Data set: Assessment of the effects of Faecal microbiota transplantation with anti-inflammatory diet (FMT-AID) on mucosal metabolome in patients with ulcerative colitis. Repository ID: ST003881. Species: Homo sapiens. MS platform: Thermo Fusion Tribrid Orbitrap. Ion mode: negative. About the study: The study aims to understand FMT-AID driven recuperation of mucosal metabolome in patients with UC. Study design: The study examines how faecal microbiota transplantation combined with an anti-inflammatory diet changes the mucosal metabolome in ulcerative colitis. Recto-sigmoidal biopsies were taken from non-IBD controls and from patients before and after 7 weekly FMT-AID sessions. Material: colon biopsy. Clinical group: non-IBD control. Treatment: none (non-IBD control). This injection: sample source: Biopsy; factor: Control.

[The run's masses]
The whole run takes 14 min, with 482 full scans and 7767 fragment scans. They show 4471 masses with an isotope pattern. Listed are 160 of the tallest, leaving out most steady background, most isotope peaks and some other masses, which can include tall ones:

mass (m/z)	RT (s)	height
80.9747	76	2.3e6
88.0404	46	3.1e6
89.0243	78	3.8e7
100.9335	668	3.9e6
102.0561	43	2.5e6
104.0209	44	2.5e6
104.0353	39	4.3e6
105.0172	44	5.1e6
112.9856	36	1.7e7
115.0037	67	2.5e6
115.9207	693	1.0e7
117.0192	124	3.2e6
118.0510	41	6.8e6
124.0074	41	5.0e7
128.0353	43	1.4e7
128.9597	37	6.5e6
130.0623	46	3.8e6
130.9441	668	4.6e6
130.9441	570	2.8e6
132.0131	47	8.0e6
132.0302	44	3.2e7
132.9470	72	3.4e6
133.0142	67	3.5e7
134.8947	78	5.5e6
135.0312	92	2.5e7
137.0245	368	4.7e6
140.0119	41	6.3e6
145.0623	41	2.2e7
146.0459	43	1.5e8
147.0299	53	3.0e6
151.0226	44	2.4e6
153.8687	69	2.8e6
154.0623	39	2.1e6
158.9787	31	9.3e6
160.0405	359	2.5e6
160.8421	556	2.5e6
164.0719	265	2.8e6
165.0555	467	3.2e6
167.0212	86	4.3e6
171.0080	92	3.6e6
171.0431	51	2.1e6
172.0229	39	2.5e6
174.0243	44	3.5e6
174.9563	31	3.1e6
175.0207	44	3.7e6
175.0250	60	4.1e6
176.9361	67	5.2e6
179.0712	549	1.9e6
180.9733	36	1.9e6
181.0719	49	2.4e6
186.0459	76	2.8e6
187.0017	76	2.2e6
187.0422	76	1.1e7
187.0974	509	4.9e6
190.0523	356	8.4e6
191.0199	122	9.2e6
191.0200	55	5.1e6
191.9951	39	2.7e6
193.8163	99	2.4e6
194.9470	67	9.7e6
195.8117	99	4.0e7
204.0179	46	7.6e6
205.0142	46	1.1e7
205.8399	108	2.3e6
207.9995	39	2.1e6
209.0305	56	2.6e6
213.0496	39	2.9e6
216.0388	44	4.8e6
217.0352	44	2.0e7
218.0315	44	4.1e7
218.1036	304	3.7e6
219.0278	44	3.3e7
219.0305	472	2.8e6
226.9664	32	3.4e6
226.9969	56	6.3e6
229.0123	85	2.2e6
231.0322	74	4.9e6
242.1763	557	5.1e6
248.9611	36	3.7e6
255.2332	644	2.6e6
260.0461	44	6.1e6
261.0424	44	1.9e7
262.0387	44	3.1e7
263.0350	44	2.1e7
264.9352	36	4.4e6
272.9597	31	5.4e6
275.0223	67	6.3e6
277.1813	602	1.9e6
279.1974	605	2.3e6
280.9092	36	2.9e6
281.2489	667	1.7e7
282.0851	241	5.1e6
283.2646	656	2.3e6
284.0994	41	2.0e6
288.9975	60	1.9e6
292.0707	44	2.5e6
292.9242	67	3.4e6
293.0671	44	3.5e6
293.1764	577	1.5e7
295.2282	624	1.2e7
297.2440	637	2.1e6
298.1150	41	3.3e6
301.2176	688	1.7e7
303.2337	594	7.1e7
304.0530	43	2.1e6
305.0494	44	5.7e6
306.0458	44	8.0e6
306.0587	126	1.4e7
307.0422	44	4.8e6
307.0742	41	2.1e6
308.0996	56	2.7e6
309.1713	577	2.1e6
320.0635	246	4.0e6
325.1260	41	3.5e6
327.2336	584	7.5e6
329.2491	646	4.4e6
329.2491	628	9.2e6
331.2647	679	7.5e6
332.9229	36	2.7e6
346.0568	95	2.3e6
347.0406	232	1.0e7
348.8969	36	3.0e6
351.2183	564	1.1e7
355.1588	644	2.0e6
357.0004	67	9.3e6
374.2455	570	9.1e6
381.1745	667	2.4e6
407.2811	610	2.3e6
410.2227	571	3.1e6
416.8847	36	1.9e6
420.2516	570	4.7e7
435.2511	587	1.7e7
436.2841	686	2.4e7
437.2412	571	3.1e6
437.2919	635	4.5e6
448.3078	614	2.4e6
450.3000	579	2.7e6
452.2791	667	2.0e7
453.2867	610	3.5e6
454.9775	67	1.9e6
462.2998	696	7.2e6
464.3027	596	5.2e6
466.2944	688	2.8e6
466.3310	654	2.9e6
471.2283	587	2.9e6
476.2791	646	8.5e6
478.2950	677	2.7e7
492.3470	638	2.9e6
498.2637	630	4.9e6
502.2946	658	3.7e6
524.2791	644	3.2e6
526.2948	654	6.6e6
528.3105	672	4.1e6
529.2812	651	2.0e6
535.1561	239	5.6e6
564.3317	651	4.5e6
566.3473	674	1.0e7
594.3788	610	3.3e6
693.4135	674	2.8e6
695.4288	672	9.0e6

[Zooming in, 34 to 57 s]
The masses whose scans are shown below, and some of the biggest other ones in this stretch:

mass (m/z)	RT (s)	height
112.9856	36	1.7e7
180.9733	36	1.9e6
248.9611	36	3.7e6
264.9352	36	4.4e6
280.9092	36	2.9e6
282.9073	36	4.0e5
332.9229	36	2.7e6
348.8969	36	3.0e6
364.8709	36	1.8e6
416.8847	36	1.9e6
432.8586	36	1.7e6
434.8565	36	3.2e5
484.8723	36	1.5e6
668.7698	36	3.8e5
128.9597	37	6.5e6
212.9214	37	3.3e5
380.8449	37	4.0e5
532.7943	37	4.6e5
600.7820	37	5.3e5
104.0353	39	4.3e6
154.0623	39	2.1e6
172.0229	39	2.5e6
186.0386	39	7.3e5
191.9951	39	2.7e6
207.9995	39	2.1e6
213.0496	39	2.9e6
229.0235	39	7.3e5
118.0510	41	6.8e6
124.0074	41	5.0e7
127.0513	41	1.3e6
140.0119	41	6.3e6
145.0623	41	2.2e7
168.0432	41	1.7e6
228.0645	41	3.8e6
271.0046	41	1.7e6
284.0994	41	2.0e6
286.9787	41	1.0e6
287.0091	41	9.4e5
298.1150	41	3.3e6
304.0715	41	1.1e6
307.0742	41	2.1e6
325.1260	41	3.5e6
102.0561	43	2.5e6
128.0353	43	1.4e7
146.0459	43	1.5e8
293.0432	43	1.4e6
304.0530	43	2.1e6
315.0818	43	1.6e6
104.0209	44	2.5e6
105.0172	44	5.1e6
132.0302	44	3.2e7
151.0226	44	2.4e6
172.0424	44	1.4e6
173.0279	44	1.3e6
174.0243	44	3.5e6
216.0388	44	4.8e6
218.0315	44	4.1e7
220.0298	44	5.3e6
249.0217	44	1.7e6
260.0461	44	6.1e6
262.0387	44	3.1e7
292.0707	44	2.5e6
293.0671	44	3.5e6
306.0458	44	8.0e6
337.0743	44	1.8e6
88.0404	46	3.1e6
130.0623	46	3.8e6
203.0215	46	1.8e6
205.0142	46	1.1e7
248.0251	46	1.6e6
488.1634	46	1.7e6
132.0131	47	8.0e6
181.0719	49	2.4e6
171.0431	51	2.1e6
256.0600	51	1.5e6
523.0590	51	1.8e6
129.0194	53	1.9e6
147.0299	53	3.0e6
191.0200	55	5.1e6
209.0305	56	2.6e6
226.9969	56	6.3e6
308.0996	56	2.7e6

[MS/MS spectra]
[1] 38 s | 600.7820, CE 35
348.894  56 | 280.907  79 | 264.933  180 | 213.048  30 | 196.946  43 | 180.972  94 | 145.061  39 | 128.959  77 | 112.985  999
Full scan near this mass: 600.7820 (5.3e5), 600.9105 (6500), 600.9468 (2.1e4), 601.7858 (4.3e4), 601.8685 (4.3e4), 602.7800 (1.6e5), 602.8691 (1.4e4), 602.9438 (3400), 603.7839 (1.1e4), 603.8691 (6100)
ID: Likely inorganic or metal-containing ion.

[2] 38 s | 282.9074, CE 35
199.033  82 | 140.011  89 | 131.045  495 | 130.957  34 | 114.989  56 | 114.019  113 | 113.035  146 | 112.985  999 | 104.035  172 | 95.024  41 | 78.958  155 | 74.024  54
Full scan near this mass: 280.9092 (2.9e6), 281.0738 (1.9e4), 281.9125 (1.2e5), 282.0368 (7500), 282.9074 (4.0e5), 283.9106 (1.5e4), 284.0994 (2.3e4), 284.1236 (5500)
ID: No confident match or formula.

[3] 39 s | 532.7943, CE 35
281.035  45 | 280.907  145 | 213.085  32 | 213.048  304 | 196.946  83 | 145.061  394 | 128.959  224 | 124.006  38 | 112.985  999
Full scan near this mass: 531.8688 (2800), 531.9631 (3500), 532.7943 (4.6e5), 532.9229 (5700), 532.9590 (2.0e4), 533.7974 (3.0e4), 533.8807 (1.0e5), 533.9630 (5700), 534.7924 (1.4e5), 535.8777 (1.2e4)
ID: Likely inorganic or metal-containing ion.

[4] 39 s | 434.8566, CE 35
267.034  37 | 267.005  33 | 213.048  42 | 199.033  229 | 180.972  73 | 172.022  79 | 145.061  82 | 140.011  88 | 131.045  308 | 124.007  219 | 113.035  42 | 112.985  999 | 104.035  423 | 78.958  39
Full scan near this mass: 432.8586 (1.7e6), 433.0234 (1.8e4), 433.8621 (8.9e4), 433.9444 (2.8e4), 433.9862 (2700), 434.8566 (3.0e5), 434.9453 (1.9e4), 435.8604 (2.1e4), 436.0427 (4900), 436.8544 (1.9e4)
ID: No annotation.

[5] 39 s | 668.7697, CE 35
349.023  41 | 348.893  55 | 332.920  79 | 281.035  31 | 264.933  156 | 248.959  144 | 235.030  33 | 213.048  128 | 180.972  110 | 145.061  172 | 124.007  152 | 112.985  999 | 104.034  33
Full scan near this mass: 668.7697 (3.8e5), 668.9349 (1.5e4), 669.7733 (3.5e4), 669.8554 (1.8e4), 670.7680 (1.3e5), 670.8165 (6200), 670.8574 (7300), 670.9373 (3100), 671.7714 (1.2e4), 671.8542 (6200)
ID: Likely inorganic or metal-containing ion.

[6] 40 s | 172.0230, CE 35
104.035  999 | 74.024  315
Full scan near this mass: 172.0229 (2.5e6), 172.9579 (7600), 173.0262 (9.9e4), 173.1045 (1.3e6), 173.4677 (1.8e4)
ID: Likely SERINE, NC(CO)C(=O)O (C3H7NO3, [M-H+HCOONa]-). Likely class: Carboxylic acids and derivatives. This ion alone may not settle the call.
Fragment ions: 104.035 = C3H6NO3-; 74.024 = C2H4NO2- glycinate

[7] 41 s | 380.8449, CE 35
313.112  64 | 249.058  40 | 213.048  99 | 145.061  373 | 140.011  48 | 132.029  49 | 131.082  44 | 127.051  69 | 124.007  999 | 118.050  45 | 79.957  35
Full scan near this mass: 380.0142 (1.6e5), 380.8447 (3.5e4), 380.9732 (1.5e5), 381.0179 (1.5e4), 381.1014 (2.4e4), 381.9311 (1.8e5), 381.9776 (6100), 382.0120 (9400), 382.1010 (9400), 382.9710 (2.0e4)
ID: Unknown. The spectrum may be mixed.

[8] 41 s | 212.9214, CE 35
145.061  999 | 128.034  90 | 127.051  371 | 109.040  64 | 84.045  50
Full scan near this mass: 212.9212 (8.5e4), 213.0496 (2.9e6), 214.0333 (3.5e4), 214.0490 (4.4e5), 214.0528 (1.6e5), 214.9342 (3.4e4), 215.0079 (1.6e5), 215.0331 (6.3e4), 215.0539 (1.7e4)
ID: No confident match or formula. The spectrum may be mixed.

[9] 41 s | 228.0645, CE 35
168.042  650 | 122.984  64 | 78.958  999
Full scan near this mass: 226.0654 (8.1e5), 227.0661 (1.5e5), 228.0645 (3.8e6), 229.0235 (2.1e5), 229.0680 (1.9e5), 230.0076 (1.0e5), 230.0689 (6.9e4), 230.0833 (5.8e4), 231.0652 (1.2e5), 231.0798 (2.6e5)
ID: Likely Phosphocholine, C[N+](C)(C)CCOP(=O)([O-])O (C5H14NO4P, [M+HCOO]-).
Fragment ions: 168.042 = C4H11NO4P- (*[N+](C)(C)CCOP(=O)([O-])O); 122.984 = C2H4O4P-; 78.958 = O3P- metaphosphate
Structure candidates, most likely first: Phosphocholine, C[N+](C)(C)CCOP(=O)([O-])O as [M+HCOO]-: 88%; Demanyl phosphate, CN(C)CCOP(=O)(O)O as [M+CH3COO]-: 3%; none of these: 9%

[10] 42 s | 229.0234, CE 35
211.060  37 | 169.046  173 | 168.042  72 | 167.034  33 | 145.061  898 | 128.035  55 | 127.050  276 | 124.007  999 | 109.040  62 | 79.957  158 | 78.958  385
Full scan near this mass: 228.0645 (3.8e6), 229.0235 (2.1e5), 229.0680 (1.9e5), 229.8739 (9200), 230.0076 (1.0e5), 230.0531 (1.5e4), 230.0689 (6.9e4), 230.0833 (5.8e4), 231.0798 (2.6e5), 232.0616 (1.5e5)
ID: Unknown.

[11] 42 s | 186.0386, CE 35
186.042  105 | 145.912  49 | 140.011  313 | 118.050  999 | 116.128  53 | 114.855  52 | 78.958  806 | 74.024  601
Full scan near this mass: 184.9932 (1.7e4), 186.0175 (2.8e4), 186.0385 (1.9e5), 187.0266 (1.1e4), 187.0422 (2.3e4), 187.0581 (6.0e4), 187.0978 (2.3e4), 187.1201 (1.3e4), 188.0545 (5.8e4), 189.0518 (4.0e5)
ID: Comes out with scan 6, and the two masses fit one molecule, C3H7NO3, as [M-H+HCOONa]- there and [M-H+CH3COONa]- here. So this ion is probably C5H9NNaO5-.
Fragment ions: 118.050 = C4H8NO3-; 74.024 = C2H4NO2-

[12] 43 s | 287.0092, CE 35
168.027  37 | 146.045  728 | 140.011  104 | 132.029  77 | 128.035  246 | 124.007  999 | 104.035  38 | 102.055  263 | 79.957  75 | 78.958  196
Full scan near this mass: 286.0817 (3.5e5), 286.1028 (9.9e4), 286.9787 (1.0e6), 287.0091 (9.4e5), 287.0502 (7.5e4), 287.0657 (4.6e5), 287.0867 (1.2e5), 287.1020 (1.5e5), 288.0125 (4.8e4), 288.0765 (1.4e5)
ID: No annotation. The spectrum may be mixed.

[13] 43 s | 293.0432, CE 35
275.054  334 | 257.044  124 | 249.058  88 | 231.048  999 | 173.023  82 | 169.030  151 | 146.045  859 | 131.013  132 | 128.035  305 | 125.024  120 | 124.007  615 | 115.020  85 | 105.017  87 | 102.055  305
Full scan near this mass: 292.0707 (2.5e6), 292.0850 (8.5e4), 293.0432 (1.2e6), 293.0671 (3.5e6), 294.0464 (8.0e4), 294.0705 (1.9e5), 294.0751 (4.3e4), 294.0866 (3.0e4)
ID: Unknown. The spectrum may be mixed.

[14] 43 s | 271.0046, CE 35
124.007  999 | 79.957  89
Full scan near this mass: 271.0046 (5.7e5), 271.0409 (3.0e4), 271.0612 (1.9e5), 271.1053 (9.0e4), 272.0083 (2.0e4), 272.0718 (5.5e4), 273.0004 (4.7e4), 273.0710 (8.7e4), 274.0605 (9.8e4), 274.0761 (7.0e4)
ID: Best ion formula, uncertain: C4H12N2NaO6S2-. This ion alone may not settle the call.
Fragment ions: 124.007 = C2H6NO3S-

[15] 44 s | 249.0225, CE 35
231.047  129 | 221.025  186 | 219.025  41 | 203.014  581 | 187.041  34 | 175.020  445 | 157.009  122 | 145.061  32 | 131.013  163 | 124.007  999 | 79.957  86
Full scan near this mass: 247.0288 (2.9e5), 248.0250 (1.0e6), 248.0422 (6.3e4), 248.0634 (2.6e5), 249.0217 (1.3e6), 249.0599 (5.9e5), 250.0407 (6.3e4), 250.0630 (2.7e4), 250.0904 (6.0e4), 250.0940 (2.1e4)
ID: Best ion formula, uncertain: C4H13N2O6S2-. A better scan would help confirm this.

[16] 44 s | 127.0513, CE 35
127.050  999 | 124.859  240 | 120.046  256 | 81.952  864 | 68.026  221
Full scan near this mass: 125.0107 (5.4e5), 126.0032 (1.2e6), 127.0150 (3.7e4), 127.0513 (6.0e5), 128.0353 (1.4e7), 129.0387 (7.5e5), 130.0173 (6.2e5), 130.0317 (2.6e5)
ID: Best ion formula, uncertain: C5H7N2O2-.

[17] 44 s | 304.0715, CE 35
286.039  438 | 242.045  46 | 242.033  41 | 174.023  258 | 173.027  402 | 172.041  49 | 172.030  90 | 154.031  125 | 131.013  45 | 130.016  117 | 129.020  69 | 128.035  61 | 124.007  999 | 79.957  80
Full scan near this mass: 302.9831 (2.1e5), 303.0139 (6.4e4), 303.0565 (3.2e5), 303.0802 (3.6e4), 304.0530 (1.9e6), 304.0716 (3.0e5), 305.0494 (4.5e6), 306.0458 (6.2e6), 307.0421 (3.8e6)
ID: Best ion formula, uncertain: C8H18NO9S-. This ion alone may not settle the call. The spectrum may be mixed.
Fragment ions: 242.033 = C6H12NO7S-; 173.027 = C7H9O3S-; 128.035 = C5H6NO3-; 124.007 = C2H6NO3S-

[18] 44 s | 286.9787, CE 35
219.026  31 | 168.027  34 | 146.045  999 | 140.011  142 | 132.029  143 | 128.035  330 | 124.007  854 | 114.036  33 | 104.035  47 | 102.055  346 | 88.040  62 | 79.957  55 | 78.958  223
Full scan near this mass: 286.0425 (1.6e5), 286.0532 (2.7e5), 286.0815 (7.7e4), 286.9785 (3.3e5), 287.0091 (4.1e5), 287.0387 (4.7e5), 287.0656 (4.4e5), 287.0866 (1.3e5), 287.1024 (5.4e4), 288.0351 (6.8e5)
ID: Unknown. The spectrum may be mixed.

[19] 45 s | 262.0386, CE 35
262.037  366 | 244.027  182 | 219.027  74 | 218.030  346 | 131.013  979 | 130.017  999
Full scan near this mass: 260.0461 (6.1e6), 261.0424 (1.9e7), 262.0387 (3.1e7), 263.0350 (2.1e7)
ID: Likely metal adduct ion.

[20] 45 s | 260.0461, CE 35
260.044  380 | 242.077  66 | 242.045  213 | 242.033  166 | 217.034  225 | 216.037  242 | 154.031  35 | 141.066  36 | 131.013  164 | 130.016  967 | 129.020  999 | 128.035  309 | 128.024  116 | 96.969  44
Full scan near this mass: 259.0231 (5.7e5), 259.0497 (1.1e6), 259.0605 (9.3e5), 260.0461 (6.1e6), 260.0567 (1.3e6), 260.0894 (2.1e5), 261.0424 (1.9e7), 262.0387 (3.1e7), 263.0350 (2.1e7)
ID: Neutral losses: H2O to 242.033.

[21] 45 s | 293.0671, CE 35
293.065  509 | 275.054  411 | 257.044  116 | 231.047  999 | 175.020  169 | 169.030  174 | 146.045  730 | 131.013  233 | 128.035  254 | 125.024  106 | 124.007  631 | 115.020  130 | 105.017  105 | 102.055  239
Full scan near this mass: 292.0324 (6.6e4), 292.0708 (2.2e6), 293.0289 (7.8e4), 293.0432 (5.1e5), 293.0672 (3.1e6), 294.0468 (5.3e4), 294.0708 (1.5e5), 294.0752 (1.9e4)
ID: Neutral losses: H2O to 275.054, 2 H2O to 257.044, C6H10O5 to 131.013.

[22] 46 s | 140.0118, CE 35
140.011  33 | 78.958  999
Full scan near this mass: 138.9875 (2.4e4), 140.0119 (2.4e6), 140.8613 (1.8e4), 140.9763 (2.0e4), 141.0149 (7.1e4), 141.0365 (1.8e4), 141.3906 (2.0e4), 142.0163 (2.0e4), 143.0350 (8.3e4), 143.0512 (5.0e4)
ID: Best ion formula, uncertain: C2H7NO4P-. May be an in-source fragment.
Fragment ions: 140.011 = C2H7NO4P- precursor; 78.958 = O3P-

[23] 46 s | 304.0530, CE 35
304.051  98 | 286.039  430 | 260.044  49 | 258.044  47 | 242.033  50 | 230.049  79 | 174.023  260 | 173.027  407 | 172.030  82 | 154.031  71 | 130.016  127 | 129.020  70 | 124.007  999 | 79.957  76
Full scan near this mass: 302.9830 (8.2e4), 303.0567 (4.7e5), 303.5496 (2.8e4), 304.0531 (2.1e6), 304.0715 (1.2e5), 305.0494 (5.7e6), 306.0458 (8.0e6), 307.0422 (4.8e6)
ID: Neutral losses: H2O to 286.039. Formula candidates: C10H15N3O4PS-, score 0.13.

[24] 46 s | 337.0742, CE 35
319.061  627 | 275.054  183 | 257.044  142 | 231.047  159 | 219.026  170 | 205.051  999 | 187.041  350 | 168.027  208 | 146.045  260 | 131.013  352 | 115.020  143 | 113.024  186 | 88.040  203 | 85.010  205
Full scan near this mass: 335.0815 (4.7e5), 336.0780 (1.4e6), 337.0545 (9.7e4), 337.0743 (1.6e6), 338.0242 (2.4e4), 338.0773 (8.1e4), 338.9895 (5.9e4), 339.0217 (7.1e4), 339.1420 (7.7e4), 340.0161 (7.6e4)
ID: Neutral losses: H2O to 319.061.

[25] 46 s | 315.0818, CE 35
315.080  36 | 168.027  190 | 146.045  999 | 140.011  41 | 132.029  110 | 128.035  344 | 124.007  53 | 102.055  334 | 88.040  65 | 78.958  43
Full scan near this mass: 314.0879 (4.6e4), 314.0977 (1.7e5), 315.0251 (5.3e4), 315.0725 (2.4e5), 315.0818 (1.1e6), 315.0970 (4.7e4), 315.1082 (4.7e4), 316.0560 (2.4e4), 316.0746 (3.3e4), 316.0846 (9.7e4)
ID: Not annotated.

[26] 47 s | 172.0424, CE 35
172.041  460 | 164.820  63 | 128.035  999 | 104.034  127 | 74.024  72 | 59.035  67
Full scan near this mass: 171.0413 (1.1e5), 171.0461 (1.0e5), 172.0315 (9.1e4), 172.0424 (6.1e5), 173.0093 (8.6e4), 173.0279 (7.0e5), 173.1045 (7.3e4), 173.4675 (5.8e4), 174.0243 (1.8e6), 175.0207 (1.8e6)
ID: No confident match or formula.

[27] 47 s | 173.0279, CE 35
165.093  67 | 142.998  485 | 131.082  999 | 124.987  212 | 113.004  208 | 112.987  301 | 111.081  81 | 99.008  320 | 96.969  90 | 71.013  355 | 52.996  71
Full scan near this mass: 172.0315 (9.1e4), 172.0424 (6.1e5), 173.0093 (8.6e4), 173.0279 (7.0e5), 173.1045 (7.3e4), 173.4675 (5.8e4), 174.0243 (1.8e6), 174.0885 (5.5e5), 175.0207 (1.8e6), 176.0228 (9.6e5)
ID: Unknown.

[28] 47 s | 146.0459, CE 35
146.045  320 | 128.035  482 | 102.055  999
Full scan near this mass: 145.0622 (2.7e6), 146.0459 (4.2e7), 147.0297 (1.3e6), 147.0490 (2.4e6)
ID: Best structure, with high confidence: glutamic acid, NC(CCC(=O)O)C(=O)O (C5H9NO4, [M-H]-). Likely class: Carboxylic acids and derivatives.
Fragment ions: 146.045 = C5H8NO4- precursor; 128.035 = C5H6NO3-; 102.055 = C4H8NO2-
Structure candidates for C5H9NO4 [M-H]-, most likely first: glutamic acid, NC(CCC(=O)O)C(=O)O: 96%; none of these: 4%

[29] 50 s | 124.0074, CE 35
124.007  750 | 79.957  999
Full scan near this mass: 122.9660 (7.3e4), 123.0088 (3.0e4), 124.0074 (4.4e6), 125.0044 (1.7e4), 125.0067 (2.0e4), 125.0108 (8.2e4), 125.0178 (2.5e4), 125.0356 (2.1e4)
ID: Best structure, with high confidence: Taurine, NCCS(=O)(=O)O (C2H7NO3S, [M-H]-). Likely class: Organic sulfonic acids and derivatives.
Structure candidates for C2H7NO3S [M-H]-, most likely first: Taurine, NCCS(=O)(=O)O: 97%; none of these: 3%

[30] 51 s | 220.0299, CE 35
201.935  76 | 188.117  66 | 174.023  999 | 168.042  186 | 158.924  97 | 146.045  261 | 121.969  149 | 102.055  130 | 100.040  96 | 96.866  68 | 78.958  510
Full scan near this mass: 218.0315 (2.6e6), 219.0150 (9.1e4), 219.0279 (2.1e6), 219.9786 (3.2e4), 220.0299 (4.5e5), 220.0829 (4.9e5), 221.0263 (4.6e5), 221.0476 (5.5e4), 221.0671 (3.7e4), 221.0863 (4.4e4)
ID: Neutral losses: CH2O2 to 174.023. The spectrum may be mixed.

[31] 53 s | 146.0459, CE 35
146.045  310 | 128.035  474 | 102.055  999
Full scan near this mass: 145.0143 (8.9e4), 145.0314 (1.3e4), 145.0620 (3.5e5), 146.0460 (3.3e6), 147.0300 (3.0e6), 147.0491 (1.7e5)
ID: Best structure, with high confidence: glutamic acid, NC(CCC(=O)O)C(=O)O (C5H9NO4, [M-H]-).
Fragment ions: 146.045 = C5H8NO4- precursor; 128.035 = C5H6NO3-; 102.055 = C4H8NO2-
Structure candidates for C5H9NO4 [M-H]-, most likely first: glutamic acid, NC(CCC(=O)O)C(=O)O: 96%; none of these: 4%

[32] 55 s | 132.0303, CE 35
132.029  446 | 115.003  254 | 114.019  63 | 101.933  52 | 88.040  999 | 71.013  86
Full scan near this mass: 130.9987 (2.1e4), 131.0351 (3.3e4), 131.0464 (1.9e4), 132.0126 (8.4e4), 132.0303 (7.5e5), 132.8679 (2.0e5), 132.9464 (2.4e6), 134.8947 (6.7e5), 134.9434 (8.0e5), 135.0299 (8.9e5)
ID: Best structure, with high confidence: Aspartic acid, NC(CC(=O)O)C(=O)O (C4H7NO4, [M-H]-). Likely class: Carboxylic acids and derivatives.
Fragment ions: 132.029 = C4H6NO4- precursor; 115.003 = C4H3O4-; 114.019 = C4H4NO3-; 88.040 = C3H6NO2-; 71.013 = C3H3O2-
Structure candidates for C4H7NO4 [M-H]-, most likely first: Aspartic acid, NC(CC(=O)O)C(=O)O: 97%; none of these: 3%

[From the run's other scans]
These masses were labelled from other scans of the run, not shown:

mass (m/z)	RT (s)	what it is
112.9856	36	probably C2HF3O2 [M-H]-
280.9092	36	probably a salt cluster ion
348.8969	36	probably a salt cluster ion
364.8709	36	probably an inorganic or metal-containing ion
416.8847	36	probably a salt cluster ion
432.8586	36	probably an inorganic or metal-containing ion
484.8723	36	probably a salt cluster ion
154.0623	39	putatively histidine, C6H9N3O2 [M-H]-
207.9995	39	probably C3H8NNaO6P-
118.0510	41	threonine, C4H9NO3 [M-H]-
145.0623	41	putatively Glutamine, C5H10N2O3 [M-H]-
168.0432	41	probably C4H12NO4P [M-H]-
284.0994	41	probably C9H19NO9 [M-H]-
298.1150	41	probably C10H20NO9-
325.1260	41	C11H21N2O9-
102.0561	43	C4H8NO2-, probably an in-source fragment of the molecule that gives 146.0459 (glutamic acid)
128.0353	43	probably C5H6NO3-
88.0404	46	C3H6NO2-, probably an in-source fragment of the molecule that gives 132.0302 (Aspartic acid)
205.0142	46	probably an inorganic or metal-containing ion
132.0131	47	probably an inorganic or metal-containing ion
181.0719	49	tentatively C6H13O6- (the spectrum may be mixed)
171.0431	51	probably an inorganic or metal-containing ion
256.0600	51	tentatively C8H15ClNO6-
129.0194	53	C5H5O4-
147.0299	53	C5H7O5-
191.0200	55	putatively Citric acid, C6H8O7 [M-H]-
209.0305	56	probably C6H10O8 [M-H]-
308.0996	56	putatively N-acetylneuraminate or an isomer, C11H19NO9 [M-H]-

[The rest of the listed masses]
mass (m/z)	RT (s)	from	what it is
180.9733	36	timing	probably [M-H+HCOONa]- of the molecule that gives 112.9856 (C2HF3O2)
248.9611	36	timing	probably [2M+Na-2H]- of the molecule that gives 112.9856 (C2HF3O2)
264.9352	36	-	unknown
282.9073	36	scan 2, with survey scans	probably an isotope peak of 280.9092
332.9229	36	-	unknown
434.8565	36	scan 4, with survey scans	probably an isotope peak of 432.8586
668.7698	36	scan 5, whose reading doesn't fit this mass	unknown
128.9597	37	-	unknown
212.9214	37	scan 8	unknown
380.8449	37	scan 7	unknown
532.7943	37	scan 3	probably an inorganic or metal-containing ion
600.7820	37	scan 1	probably an inorganic or metal-containing ion
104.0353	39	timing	probably [M-H]- of the molecule that gives 172.0229 (likely SERINE)
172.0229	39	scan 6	likely SERINE, C3H7NO3 [M-H+HCOONa]-
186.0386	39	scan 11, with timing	probably [M-H+CH3COONa]- of the molecule that gives 172.0229 (likely SERINE)
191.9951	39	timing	probably [M-H+HCOONa]- of the molecule that gives 124.0074 (Taurine)
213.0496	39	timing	probably [M-H+HCOONa]- of the molecule that gives 145.0623 (putatively Glutamine)
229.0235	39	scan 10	unknown
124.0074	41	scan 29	Taurine, C2H7NO3S [M-H]-
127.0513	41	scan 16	tentatively C5H7N2O2-
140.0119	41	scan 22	tentatively C2H7NO4P-
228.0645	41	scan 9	likely Phosphocholine, C5H14NO4P [M+HCOO]-
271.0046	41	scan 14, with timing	probably [2M+Na-2H]- of the molecule that gives 124.0074 (Taurine)
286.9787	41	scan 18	unknown
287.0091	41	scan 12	unknown
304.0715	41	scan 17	tentatively C8H18NO9S- (the spectrum may be mixed)
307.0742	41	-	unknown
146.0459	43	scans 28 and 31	glutamic acid, C5H9NO4 [M-H]-
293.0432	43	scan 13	unknown
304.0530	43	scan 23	unknown
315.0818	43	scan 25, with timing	probably [2M+Na-2H]- of the molecule that gives 146.0459 (glutamic acid)
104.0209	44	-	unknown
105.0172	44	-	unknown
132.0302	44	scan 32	Aspartic acid, C4H7NO4 [M-H]-
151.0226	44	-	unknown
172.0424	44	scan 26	unknown
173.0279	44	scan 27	unknown
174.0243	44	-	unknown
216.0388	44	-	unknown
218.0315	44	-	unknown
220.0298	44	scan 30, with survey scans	probably an isotope peak of 218.0315
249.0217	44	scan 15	tentatively C4H13N2O6S2-
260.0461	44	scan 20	unknown
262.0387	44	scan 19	probably a metal adduct ion
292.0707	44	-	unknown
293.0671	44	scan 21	unknown
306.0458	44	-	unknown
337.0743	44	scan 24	unknown
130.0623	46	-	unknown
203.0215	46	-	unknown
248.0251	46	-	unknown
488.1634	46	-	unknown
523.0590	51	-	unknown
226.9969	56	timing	probably [M+Cl]- of the molecule that gives 191.0200 (putatively Citric acid)

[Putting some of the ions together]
- At 36 s, 3 masses probably come from one molecule, C2HF3O2: 112.9856 [M-H]-, 180.9733 [M-H+HCOONa]- and 248.9611 [2M+Na-2H]-.
- At 39 s, 3 masses probably come from one molecule, likely SERINE (C3H7NO3): 172.0229 [M-H+HCOONa]-, 104.0353 [M-H]- and 186.0386 [M-H+CH3COONa]-.
- At 41 s, 3 masses probably come from one molecule, Taurine (C2H7NO3S): 124.0074 [M-H]-, 191.9951 [M-H+HCOONa]- and 271.0046 [2M+Na-2H]-.
- At 41 s, 2 masses probably come from one molecule, putatively Glutamine (C5H10N2O3): 145.0623 [M-H]- and 213.0496 [M-H+HCOONa]-.
- At 43 s, 3 masses probably come from one molecule, glutamic acid (C5H9NO4): 146.0459 [M-H]-, 315.0818 [2M+Na-2H]- and 102.0561 fragment.
- At 44 s, 2 masses probably come from one molecule, Aspartic acid (C4H7NO4): 132.0302 [M-H]- and 88.0404 fragment.
- At 55 s, 2 masses probably come from one molecule, putatively Citric acid (C6H8O7): 191.0200 [M-H]- and 226.9969 [M+Cl]-.